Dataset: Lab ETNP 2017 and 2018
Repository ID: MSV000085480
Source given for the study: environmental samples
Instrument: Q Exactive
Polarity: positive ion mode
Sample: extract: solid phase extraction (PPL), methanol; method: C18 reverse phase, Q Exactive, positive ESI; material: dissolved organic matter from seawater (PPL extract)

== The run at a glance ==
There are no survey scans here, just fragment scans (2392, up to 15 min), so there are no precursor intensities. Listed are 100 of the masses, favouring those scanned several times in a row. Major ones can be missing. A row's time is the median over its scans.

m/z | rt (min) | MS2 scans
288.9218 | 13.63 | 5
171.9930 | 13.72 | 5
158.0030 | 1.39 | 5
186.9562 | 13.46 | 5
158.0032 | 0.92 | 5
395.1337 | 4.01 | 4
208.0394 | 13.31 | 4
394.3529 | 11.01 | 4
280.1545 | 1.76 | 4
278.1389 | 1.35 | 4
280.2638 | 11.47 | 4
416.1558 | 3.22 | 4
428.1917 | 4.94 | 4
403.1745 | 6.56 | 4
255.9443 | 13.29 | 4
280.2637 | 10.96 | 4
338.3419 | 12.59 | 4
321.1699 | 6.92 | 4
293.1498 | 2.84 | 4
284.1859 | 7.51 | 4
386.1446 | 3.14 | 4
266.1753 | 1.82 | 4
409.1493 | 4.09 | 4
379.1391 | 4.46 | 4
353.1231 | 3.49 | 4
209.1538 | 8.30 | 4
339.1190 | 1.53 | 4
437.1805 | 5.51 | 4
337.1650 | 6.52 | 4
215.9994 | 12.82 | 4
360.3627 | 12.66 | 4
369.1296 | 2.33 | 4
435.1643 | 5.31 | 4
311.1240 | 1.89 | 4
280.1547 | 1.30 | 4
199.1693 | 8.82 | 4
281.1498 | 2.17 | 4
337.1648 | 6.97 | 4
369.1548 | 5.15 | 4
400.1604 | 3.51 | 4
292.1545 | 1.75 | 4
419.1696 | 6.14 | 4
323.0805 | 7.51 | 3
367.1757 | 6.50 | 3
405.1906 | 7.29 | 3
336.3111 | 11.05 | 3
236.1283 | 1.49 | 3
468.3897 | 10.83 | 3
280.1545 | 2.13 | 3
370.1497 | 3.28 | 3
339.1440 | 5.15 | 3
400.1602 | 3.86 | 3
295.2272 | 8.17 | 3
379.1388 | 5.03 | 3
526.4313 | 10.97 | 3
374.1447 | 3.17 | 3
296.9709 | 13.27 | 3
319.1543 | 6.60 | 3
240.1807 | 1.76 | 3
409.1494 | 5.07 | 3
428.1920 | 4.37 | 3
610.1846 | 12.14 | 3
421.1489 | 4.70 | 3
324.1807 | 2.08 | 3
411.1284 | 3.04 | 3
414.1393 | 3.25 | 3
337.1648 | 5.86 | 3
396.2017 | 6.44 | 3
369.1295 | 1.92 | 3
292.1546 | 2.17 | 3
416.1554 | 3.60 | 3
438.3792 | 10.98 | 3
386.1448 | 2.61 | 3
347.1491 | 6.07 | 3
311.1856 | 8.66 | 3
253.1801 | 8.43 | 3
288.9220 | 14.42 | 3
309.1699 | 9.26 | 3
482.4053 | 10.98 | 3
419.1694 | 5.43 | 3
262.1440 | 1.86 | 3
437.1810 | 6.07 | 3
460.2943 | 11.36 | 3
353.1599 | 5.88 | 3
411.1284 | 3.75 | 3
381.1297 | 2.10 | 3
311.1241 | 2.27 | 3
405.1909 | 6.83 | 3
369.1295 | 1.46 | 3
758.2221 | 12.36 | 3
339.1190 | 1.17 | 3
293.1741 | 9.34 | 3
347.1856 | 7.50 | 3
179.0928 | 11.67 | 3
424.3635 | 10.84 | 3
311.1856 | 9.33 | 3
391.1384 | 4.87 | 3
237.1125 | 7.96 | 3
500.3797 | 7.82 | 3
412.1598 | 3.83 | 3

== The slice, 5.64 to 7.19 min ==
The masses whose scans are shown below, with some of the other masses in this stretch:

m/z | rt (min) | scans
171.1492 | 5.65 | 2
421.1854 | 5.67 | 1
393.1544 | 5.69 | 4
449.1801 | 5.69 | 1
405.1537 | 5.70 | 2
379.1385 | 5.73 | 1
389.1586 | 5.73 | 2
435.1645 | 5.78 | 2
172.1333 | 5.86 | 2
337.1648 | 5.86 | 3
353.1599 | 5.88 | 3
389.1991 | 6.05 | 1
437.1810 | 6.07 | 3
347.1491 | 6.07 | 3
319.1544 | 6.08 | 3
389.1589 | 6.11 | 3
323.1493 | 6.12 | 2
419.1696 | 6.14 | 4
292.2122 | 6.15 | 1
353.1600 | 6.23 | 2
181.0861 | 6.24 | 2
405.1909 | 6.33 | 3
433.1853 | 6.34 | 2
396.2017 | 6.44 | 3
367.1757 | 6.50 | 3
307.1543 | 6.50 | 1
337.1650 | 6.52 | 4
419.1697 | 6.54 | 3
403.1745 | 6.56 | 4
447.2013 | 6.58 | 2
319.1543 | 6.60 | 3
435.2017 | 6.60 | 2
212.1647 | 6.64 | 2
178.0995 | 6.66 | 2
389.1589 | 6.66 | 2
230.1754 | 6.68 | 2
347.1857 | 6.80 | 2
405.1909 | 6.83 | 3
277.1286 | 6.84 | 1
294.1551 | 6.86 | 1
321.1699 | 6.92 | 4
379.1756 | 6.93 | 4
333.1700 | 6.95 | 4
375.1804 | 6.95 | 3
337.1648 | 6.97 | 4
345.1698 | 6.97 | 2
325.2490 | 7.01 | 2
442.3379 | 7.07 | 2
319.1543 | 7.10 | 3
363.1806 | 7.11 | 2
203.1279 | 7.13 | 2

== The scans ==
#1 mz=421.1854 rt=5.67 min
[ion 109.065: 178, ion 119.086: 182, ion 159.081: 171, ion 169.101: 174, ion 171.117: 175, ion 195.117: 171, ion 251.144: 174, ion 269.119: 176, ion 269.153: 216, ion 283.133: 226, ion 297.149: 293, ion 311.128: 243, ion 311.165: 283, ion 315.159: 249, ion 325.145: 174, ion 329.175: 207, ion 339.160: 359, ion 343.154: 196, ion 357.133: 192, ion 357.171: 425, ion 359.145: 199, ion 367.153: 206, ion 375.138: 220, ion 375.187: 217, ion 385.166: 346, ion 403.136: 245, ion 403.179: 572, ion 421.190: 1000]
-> Ion C22H29O8+, likely [M+H]+ of C22H28O8; structure open.
Assigned peaks:
421.190: C22H29O8+ precursor
385.166: C22H25O6+ (loss of 2 H2O)
357.171: C21H25O5+ (loss of CH2O2 + H2O)
357.133: C20H21O6+
343.154: C20H23O5+ (loss of C2H6O3)
339.160: C21H23O4+
329.175: C20H25O4+ (loss of C2H4O4)
315.159: C19H23O4+
311.165: C20H23O3+
311.128: C19H19O4+
297.149: C19H21O3+
283.133: C18H19O3+
269.153: C18H21O2+
195.117: C15H15+
171.117: C13H15+
169.101: C13H13+
159.081: C11H11O+
119.086: C9H11+
109.065: C7H9O+

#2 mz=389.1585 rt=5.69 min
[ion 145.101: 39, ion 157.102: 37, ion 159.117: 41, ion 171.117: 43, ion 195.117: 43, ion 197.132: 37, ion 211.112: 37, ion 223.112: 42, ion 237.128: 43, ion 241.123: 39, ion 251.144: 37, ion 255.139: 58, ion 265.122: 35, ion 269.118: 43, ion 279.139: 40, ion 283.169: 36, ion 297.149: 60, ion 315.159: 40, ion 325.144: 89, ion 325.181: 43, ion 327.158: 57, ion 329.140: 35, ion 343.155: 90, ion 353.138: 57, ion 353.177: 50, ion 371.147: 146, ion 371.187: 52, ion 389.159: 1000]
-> Best ion formula, uncertain: C19H26NaO7+. This ion alone may not settle the call.
Assigned peaks:
389.159: C19H26NaO7+ precursor
371.147: C19H24NaO6+ (loss of H2O)
327.158: C18H24NaO4+ (loss of CH2O3)
315.159: C19H23O4+
297.149: C19H21O3+
269.118: C17H17O3+
265.122: C18H17O2+
255.139: C17H19O2+
251.144: C18H19O+
241.123: C16H17O2+
237.128: C17H17O+
223.112: C16H15O+
211.112: C15H15O+
197.132: C15H17+
195.117: C15H15+
171.117: C13H15+
159.117: C12H15+
157.102: C12H13+
145.101: C11H13+

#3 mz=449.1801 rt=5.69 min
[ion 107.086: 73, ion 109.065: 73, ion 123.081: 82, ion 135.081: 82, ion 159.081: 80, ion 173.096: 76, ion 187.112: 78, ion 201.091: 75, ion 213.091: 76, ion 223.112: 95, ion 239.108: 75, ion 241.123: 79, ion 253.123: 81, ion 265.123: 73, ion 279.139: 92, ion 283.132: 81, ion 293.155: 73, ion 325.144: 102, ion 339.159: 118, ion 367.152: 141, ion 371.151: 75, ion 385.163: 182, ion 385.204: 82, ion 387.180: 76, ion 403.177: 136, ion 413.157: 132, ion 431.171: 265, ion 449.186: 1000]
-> Low-mass fragments fit 135.081 C9H11O+, 123.081 C8H11O+, 109.065 C7H9O+, 107.086 C8H11+.

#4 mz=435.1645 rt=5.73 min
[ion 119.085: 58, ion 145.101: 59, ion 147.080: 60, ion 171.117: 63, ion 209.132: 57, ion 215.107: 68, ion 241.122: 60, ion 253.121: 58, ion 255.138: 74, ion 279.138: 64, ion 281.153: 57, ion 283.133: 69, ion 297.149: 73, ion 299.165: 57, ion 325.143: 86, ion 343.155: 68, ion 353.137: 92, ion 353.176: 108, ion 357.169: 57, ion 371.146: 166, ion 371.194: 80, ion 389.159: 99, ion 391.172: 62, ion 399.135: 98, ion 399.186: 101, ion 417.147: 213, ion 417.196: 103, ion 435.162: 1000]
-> Neutral losses: CH2O2 to 389.159. Low-mass fragments fit 171.117 C13H15+, 147.080 C10H11O+, 145.101 C11H13+, 119.085 C9H11+.

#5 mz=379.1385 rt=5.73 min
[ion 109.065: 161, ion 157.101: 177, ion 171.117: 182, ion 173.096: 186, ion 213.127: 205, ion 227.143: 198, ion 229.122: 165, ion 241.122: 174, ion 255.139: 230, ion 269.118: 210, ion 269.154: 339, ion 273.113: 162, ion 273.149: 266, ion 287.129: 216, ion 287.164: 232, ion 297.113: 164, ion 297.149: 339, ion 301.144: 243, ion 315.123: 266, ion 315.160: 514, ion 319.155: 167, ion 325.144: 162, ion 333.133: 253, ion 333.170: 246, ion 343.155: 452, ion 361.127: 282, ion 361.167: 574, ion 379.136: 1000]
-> Neutral losses: H2O to 361.127, CH2O2 to 333.133, CH2O2 + H2O to 315.123. Low-mass fragments fit 173.096 C12H13O+, 171.117 C13H15+, 157.101 C12H13+, 109.065 C7H9O+.

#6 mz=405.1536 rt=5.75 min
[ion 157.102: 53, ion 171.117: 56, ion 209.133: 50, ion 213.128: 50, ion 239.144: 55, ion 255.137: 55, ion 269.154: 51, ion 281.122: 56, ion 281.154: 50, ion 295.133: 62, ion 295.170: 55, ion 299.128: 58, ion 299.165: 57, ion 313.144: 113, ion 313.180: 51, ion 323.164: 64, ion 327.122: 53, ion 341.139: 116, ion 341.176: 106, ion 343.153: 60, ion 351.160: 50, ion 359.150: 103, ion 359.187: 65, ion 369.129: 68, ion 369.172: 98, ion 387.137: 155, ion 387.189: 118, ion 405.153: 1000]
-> Best ion formula, uncertain: C21H25O8+. A better scan would help confirm this.
Assigned peaks:
405.153: C21H25O8+ precursor
359.150: C20H23O6+ (loss of CH2O2)
341.139: C20H21O5+ (loss of CH2O2 + H2O)
327.122: C19H19O5+ (loss of C2H6O3)
313.144: C19H21O4+ (loss of C2H4O4)
299.165: C19H23O3+
299.128: C18H19O4+
295.133: C19H19O3+
281.154: C19H21O2+
269.154: C18H21O2+
255.137: C17H19O2+
239.144: C17H19O+
213.128: C15H17O+
209.133: C16H17+
171.117: C13H15+
157.102: C12H13+

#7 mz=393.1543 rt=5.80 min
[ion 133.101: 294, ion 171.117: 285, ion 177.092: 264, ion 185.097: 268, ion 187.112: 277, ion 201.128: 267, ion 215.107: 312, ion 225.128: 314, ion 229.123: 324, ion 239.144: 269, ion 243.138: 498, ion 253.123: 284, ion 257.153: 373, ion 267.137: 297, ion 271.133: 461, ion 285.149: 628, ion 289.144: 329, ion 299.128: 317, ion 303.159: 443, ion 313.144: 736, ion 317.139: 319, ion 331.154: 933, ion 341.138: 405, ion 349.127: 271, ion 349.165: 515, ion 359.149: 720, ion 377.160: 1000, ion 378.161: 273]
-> Best ion formula, uncertain: C20H25O8+.
Assigned peaks:
349.165: C19H25O6+ (loss of CO2)
331.154: C19H23O5+ (loss of CH2O3)
317.139: C18H21O5+ (loss of C2H4O3)
313.144: C19H21O4+ (loss of CH4O4)
303.159: C18H23O4+ (loss of C2H2O4)
299.128: C18H19O4+ (loss of C2H6O4)
289.144: C17H21O4+
285.149: C18H21O3+
271.133: C17H19O3+
257.153: C17H21O2+
253.123: C17H17O2+
243.138: C16H19O2+
239.144: C17H19O+
229.123: C15H17O2+
225.128: C16H17O+
215.107: C14H15O2+
201.128: C14H17O+
187.112: C13H15O+
185.097: C13H13O+
177.092: C11H13O2+
171.117: C13H15+
133.101: C10H13+

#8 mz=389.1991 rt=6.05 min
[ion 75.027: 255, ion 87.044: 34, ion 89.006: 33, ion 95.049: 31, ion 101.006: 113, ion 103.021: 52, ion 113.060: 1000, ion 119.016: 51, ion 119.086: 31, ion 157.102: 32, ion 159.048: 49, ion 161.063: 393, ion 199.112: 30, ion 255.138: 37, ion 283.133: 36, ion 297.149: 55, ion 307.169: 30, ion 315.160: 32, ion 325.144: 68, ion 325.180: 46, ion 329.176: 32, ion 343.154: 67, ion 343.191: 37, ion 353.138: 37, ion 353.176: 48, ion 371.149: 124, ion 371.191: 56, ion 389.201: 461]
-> Low-mass fragments fit 113.060 C6H9O2+. Candidate ion formulas, none certain: C19H33O6S+, score 0.11.

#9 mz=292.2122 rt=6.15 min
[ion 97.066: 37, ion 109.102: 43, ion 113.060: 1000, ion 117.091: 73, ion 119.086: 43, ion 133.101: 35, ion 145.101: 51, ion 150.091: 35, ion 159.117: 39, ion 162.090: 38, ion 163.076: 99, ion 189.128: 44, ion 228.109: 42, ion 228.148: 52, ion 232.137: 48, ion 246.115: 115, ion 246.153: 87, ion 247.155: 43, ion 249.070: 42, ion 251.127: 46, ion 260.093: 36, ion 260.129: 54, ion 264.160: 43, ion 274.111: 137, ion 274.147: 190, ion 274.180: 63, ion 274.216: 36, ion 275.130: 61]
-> Ion C14H30NO5+, likely [M+NH4]+ of C14H26O5; structure open.
Assigned peaks:
189.128: C13H17O+
145.101: C11H13+
119.086: C9H11+
117.091: C6H13O2+
113.060: C6H9O2+
109.102: C8H13+

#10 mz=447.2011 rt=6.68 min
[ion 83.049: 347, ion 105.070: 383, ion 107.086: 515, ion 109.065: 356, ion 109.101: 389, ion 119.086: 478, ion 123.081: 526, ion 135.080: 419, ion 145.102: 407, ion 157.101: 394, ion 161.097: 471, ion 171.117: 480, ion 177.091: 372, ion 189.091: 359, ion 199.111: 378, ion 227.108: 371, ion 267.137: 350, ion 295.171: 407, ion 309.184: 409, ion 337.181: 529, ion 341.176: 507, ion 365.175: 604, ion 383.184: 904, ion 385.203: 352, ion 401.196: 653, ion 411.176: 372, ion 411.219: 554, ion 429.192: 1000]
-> The ion is C24H31O8+.
Assigned peaks:
429.192: C24H29O7+ (loss of H2O)
401.196: C23H29O6+ (loss of CH2O2)
365.175: C23H25O4+
341.176: C21H25O4+
337.181: C22H25O3+
309.184: C21H25O2+
295.171: C20H23O2+
227.108: C15H15O2+
199.111: C14H15O+
189.091: C12H13O2+
177.091: C11H13O2+
171.117: C13H15+
161.097: C11H13O+
157.101: C12H13+
145.102: C11H13+
135.080: C9H11O+
123.081: C8H11O+
119.086: C9H11+
109.101: C8H13+
109.065: C7H9O+
107.086: C8H11+
105.070: C8H9+
83.049: C5H7O+

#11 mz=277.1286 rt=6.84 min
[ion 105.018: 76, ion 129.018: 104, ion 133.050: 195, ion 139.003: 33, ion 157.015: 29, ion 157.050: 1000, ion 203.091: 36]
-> Level 2: Triethyl citrate | C12H20O7 | [M+H]+ | CCOC(=O)CC(O)(CC(=O)OCC)C(=O)OCC. Class: Carboxylic acids and derivatives.
Assigned peaks:
203.091: C9H15O5+ (loss of C3H6O2)
157.050: C7H9O4+
133.050: C5H9O4+
129.018: C5H5O4+
105.018: C3H5O4+

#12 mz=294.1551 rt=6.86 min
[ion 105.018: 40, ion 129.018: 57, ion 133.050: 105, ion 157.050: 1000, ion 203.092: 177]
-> Appears at about the same time as scan 11, and together they fit one molecule, C12H20O7, as [M+H]+ there and [M+NH4]+ here. Neutral formula C12H20O7 ([M+NH4]+); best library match Triethyl citrate, SMILES CCOC(=O)CC(O)(CC(=O)OCC)C(=O)OCC. Belongs to Organic acids and derivatives / Carboxylic acids and derivatives.
Assigned peaks:
203.092: C9H15O5+ (loss of C3H9NO2)
157.050: C7H9O4+
133.050: C5H9O4+
129.018: C5H5O4+
105.018: C3H5O4+

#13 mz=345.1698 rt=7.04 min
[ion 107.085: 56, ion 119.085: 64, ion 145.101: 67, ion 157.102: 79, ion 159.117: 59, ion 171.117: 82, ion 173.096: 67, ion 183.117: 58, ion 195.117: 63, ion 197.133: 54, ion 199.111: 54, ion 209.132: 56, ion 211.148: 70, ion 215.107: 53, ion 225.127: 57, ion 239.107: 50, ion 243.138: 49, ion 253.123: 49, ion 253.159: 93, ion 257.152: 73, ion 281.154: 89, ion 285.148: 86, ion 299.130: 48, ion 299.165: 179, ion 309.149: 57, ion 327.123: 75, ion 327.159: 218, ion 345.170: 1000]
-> The ion is C20H25O5+.
Assigned peaks:
345.170: C20H25O5+ precursor
327.159: C20H23O4+ (loss of H2O)
309.149: C20H21O3+ (loss of 2 H2O)
299.165: C19H23O3+ (loss of CH2O2)
285.148: C18H21O3+ (loss of C2H4O2)
281.154: C19H21O2+ (loss of CH2O2 + H2O)
253.159: C18H21O+ (loss of C2H4O4)
253.123: C17H17O2+ (loss of C3H8O3)
243.138: C16H19O2+
239.107: C16H15O2+
225.127: C16H17O+
215.107: C14H15O2+
211.148: C16H19+
209.132: C16H17+
199.111: C14H15O+
197.133: C15H17+
195.117: C15H15+
183.117: C14H15+
173.096: C12H13O+
171.117: C13H15+
159.117: C12H15+
157.102: C12H13+
145.101: C11H13+
119.085: C9H11+
107.085: C8H11+

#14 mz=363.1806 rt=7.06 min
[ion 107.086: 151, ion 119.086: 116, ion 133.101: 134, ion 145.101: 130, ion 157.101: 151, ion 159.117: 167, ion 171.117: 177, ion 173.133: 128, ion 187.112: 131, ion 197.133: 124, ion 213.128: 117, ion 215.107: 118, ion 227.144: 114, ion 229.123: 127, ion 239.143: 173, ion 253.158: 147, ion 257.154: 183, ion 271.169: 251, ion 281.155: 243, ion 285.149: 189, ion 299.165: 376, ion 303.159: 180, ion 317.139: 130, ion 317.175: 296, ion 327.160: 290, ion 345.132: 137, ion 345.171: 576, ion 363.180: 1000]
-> Ion C20H27O6+, likely [M+H]+ of C20H26O6; structure open.
Assigned peaks:
363.180: C20H27O6+ precursor
345.171: C20H25O5+ (loss of H2O)
327.160: C20H23O4+ (loss of 2 H2O)
317.175: C19H25O4+ (loss of CH2O2)
317.139: C18H21O5+ (loss of C2H6O)
303.159: C18H23O4+ (loss of C2H4O2)
299.165: C19H23O3+ (loss of CH2O2 + H2O)
285.149: C18H21O3+ (loss of C2H6O3)
281.155: C19H21O2+
271.169: C18H23O2+ (loss of C2H4O4)
257.154: C17H21O2+
253.158: C18H21O+
239.143: C17H19O+
229.123: C15H17O2+
227.144: C16H19O+
215.107: C14H15O2+
213.128: C15H17O+
197.133: C15H17+
187.112: C13H15O+
173.133: C13H17+
171.117: C13H15+
159.117: C12H15+
157.101: C12H13+
145.101: C11H13+
133.101: C10H13+
119.086: C9H11+
107.086: C8H11+

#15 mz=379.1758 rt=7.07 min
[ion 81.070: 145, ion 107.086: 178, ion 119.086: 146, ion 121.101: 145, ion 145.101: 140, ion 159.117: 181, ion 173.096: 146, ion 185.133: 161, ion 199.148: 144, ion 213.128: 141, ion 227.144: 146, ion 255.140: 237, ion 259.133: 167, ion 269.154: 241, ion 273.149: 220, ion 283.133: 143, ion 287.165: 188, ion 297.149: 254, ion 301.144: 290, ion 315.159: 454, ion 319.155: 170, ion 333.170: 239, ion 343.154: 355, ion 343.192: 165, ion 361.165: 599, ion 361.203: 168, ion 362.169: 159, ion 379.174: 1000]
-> Ion C20H27O7+, likely [M+H]+ of C20H26O7; structure open.
Assigned peaks:
379.174: C20H27O7+ precursor
361.165: C20H25O6+ (loss of H2O)
343.154: C20H23O5+ (loss of 2 H2O)
333.170: C19H25O5+ (loss of CH2O2)
319.155: C18H23O5+ (loss of C2H4O2)
315.159: C19H23O4+ (loss of CH2O2 + H2O)
301.144: C18H21O4+ (loss of C2H6O3)
297.149: C19H21O3+
287.165: C18H23O3+ (loss of C2H4O4)
283.133: C18H19O3+
273.149: C17H21O3+
269.154: C18H21O2+
259.133: C16H19O3+
227.144: C16H19O+
213.128: C15H17O+
199.148: C15H19+
185.133: C14H17+
173.096: C12H13O+
159.117: C12H15+
145.101: C11H13+
121.101: C9H13+
119.086: C9H11+
107.086: C8H11+
81.070: C6H9+

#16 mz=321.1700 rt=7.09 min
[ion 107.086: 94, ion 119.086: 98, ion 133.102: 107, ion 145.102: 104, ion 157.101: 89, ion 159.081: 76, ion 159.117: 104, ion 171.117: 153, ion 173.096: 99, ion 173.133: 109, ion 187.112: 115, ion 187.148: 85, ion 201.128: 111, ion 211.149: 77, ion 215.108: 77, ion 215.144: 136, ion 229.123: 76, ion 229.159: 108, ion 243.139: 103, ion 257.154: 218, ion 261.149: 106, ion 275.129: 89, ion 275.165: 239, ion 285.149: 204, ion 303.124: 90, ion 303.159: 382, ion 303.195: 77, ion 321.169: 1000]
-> Ion C18H25O5+, likely [M+H]+ of C18H24O5; structure open.
Assigned peaks:
321.169: C18H25O5+ precursor
303.159: C18H23O4+ (loss of H2O)
285.149: C18H21O3+ (loss of 2 H2O)
275.165: C17H23O3+ (loss of CH2O2)
275.129: C16H19O4+ (loss of C2H6O)
261.149: C16H21O3+ (loss of C2H4O2)
257.154: C17H21O2+ (loss of CH2O2 + H2O)
243.139: C16H19O2+ (loss of C2H6O3)
229.159: C16H21O+ (loss of C2H4O4)
229.123: C15H17O2+ (loss of C3H8O3)
215.144: C15H19O+
215.108: C14H15O2+
211.149: C16H19+
201.128: C14H17O+
187.148: C14H19+
187.112: C13H15O+
173.133: C13H17+
173.096: C12H13O+
171.117: C13H15+
159.117: C12H15+
159.081: C11H11O+
157.101: C12H13+
145.102: C11H13+
133.102: C10H13+
119.086: C9H11+
107.086: C8H11+

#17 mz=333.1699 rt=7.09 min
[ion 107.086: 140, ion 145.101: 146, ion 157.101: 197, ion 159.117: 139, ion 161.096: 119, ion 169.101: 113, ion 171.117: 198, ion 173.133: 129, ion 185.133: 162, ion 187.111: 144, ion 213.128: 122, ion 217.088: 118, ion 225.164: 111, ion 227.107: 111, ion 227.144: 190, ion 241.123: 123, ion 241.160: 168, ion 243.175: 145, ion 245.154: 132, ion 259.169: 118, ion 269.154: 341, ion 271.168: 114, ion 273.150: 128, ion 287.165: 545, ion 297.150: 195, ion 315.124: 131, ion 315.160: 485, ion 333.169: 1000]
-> The ion is C19H25O5+.
Assigned peaks:
333.169: C19H25O5+ precursor
315.160: C19H23O4+ (loss of H2O)
297.150: C19H21O3+ (loss of 2 H2O)
287.165: C18H23O3+ (loss of CH2O2)
273.150: C17H21O3+ (loss of C2H4O2)
269.154: C18H21O2+ (loss of CH2O2 + H2O)
259.169: C17H23O2+ (loss of C2H2O3)
245.154: C16H21O2+ (loss of C3H4O3)
243.175: C17H23O+ (loss of C2H2O4)
241.160: C17H21O+ (loss of C2H4O4)
241.123: C16H17O2+ (loss of C3H8O3)
227.144: C16H19O+
227.107: C15H15O2+
225.164: C17H21+
213.128: C15H17O+
187.111: C13H15O+
185.133: C14H17+
173.133: C13H17+
171.117: C13H15+
169.101: C13H13+
161.096: C11H13O+
159.117: C12H15+
157.101: C12H13+
145.101: C11H13+
107.086: C8H11+

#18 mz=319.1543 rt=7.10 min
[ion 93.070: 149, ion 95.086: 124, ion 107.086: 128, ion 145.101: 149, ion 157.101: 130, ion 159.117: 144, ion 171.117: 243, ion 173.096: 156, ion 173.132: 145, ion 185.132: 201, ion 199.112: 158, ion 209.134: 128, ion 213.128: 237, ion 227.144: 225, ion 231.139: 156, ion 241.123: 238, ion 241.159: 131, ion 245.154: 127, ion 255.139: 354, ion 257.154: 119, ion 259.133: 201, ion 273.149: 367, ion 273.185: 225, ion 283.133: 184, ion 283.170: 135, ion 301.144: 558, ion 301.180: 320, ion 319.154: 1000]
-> The ion is C18H23O5+.
Assigned peaks:
319.154: C18H23O5+ precursor
301.144: C18H21O4+ (loss of H2O)
283.133: C18H19O3+ (loss of 2 H2O)
273.149: C17H21O3+ (loss of CH2O2)
259.133: C16H19O3+ (loss of C2H4O2)
257.154: C17H21O2+ (loss of CH2O3)
255.139: C17H19O2+ (loss of CH2O2 + H2O)
245.154: C16H21O2+ (loss of C2H2O3)
241.159: C17H21O+ (loss of CH2O4)
241.123: C16H17O2+ (loss of C2H6O3)
231.139: C15H19O2+ (loss of C3H4O3)
227.144: C16H19O+ (loss of C2H4O4)
213.128: C15H17O+
209.134: C16H17+
199.112: C14H15O+
185.132: C14H17+
173.132: C13H17+
173.096: C12H13O+
171.117: C13H15+
159.117: C12H15+
157.101: C12H13+
145.101: C11H13+
107.086: C8H11+
95.086: C7H11+
93.070: C7H9+

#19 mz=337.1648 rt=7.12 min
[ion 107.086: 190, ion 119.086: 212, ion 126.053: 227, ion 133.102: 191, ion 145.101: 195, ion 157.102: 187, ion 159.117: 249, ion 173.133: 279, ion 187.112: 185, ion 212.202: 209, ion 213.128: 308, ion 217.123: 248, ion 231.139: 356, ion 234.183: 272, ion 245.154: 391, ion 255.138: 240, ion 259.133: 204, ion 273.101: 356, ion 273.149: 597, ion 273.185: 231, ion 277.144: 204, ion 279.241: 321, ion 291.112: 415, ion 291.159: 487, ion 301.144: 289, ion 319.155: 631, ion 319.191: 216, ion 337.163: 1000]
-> The ion is C18H25O6+. This ion alone may not settle the call.
Assigned peaks:
337.163: C18H25O6+ precursor
319.155: C18H23O5+ (loss of H2O)
301.144: C18H21O4+ (loss of 2 H2O)
291.159: C17H23O4+ (loss of CH2O2)
277.144: C16H21O4+ (loss of C2H4O2)
273.149: C17H21O3+ (loss of CH2O2 + H2O)
259.133: C16H19O3+ (loss of C2H6O3)
255.138: C17H19O2+
245.154: C16H21O2+ (loss of C2H4O4)
231.139: C15H19O2+
217.123: C14H17O2+
213.128: C15H17O+
187.112: C13H15O+
173.133: C13H17+
159.117: C12H15+
157.102: C12H13+
145.101: C11H13+
133.102: C10H13+
119.086: C9H11+
107.086: C8H11+

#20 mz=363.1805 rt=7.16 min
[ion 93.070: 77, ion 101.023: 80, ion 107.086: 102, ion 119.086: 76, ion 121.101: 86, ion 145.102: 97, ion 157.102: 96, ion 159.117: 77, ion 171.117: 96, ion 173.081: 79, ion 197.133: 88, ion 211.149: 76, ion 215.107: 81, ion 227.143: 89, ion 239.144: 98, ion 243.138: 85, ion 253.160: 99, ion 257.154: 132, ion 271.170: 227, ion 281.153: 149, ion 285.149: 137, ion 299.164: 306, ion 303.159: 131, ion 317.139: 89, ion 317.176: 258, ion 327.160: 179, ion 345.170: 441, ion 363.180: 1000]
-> Ion C20H27O6+, likely [M+H]+ of C20H26O6; structure open.
Assigned peaks:
363.180: C20H27O6+ precursor
345.170: C20H25O5+ (loss of H2O)
327.160: C20H23O4+ (loss of 2 H2O)
317.176: C19H25O4+ (loss of CH2O2)
317.139: C18H21O5+ (loss of C2H6O)
303.159: C18H23O4+ (loss of C2H4O2)
299.164: C19H23O3+ (loss of CH2O2 + H2O)
285.149: C18H21O3+ (loss of C2H6O3)
281.153: C19H21O2+
271.170: C18H23O2+ (loss of C2H4O4)
257.154: C17H21O2+
253.160: C18H21O+
243.138: C16H19O2+
239.144: C17H19O+
227.143: C16H19O+
215.107: C14H15O2+
211.149: C16H19+
197.133: C15H17+
173.081: C8H13O4+
171.117: C13H15+
159.117: C12H15+
157.102: C12H13+
145.102: C11H13+
121.101: C9H13+
119.086: C9H11+
107.086: C8H11+
101.023: C4H5O3+
93.070: C7H9+

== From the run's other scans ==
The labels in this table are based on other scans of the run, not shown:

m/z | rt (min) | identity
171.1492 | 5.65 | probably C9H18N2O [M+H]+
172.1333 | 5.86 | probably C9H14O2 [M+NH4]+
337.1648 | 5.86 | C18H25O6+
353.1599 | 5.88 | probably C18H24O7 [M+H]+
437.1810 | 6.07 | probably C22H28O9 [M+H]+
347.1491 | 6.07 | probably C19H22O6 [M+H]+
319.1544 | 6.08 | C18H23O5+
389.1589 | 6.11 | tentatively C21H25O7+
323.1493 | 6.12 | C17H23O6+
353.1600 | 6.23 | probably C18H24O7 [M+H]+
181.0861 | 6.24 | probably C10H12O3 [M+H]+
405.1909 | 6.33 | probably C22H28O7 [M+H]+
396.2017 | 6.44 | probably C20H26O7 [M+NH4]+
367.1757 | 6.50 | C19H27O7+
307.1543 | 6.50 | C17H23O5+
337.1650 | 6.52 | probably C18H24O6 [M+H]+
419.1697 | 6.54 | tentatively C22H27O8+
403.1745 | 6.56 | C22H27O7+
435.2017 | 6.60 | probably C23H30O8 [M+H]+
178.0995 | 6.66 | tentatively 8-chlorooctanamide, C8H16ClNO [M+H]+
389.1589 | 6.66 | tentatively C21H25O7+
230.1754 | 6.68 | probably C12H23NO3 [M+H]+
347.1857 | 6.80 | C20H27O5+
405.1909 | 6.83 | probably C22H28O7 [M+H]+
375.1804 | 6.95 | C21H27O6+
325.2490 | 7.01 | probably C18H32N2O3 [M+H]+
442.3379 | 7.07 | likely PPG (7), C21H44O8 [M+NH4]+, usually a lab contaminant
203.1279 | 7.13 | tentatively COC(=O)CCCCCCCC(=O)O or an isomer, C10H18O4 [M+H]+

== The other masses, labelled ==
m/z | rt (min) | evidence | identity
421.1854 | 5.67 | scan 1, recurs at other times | probably C22H28O8 [M+H]+ (perhaps background, or a peak's tail)
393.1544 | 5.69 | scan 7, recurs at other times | tentatively C20H25O8+ (perhaps background, or a peak's tail)
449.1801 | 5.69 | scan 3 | no label
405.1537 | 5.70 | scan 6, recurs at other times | tentatively C21H25O8+ (perhaps background, or a peak's tail)
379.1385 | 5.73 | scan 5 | no label
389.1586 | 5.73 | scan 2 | tentatively C19H26NaO7+
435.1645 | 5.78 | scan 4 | no label
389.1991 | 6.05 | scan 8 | no label
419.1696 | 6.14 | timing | probably [M+H-H2O]+ of the molecule that gives 437.1810 (C22H28O9)
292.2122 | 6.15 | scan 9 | probably C14H26O5 [M+NH4]+
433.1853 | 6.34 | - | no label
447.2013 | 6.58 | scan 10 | C24H31O8+
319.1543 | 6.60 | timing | probably [M+H-H2O]+ of the molecule that gives 337.1650 (C18H24O6)
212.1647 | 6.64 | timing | probably [M+H-H2O]+ of the molecule that gives 230.1754 (C12H23NO3)
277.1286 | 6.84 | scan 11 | putatively Triethyl citrate, C12H20O7 [M+H]+, usually a lab contaminant
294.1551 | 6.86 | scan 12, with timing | probably [M+NH4]+ of the molecule that gives 277.1286 (putatively Triethyl citrate), usually a lab contaminant
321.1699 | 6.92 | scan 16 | probably C18H24O5 [M+H]+
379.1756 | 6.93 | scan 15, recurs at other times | probably C20H26O7 [M+H]+ (perhaps background, or a peak's tail)
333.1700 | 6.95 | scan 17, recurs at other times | C19H25O5+ (perhaps background, or a peak's tail)
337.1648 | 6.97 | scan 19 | probably C18H25O6+
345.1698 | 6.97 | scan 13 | C20H25O5+
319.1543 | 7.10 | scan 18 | C18H23O5+
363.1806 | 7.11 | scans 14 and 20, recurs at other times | probably C20H26O6 [M+H]+ (perhaps background, or a peak's tail)

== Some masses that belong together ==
- At 6.07 min, 2 masses probably come from one molecule, C22H28O9: 437.1810 [M+H]+ and 419.1696 [M+H-H2O]+.
- At 6.52 min, 2 masses probably come from one molecule, C18H24O6: 337.1650 [M+H]+ and 319.1543 [M+H-H2O]+.
- At 6.68 min, 2 masses probably come from one molecule, C12H23NO3: 230.1754 [M+H]+ and 212.1647 [M+H-H2O]+.
- At 6.84 min, 2 masses probably come from one molecule, putatively Triethyl citrate (C12H20O7), usually a lab contaminant: 277.1286 [M+H]+ and 294.1551 [M+NH4]+.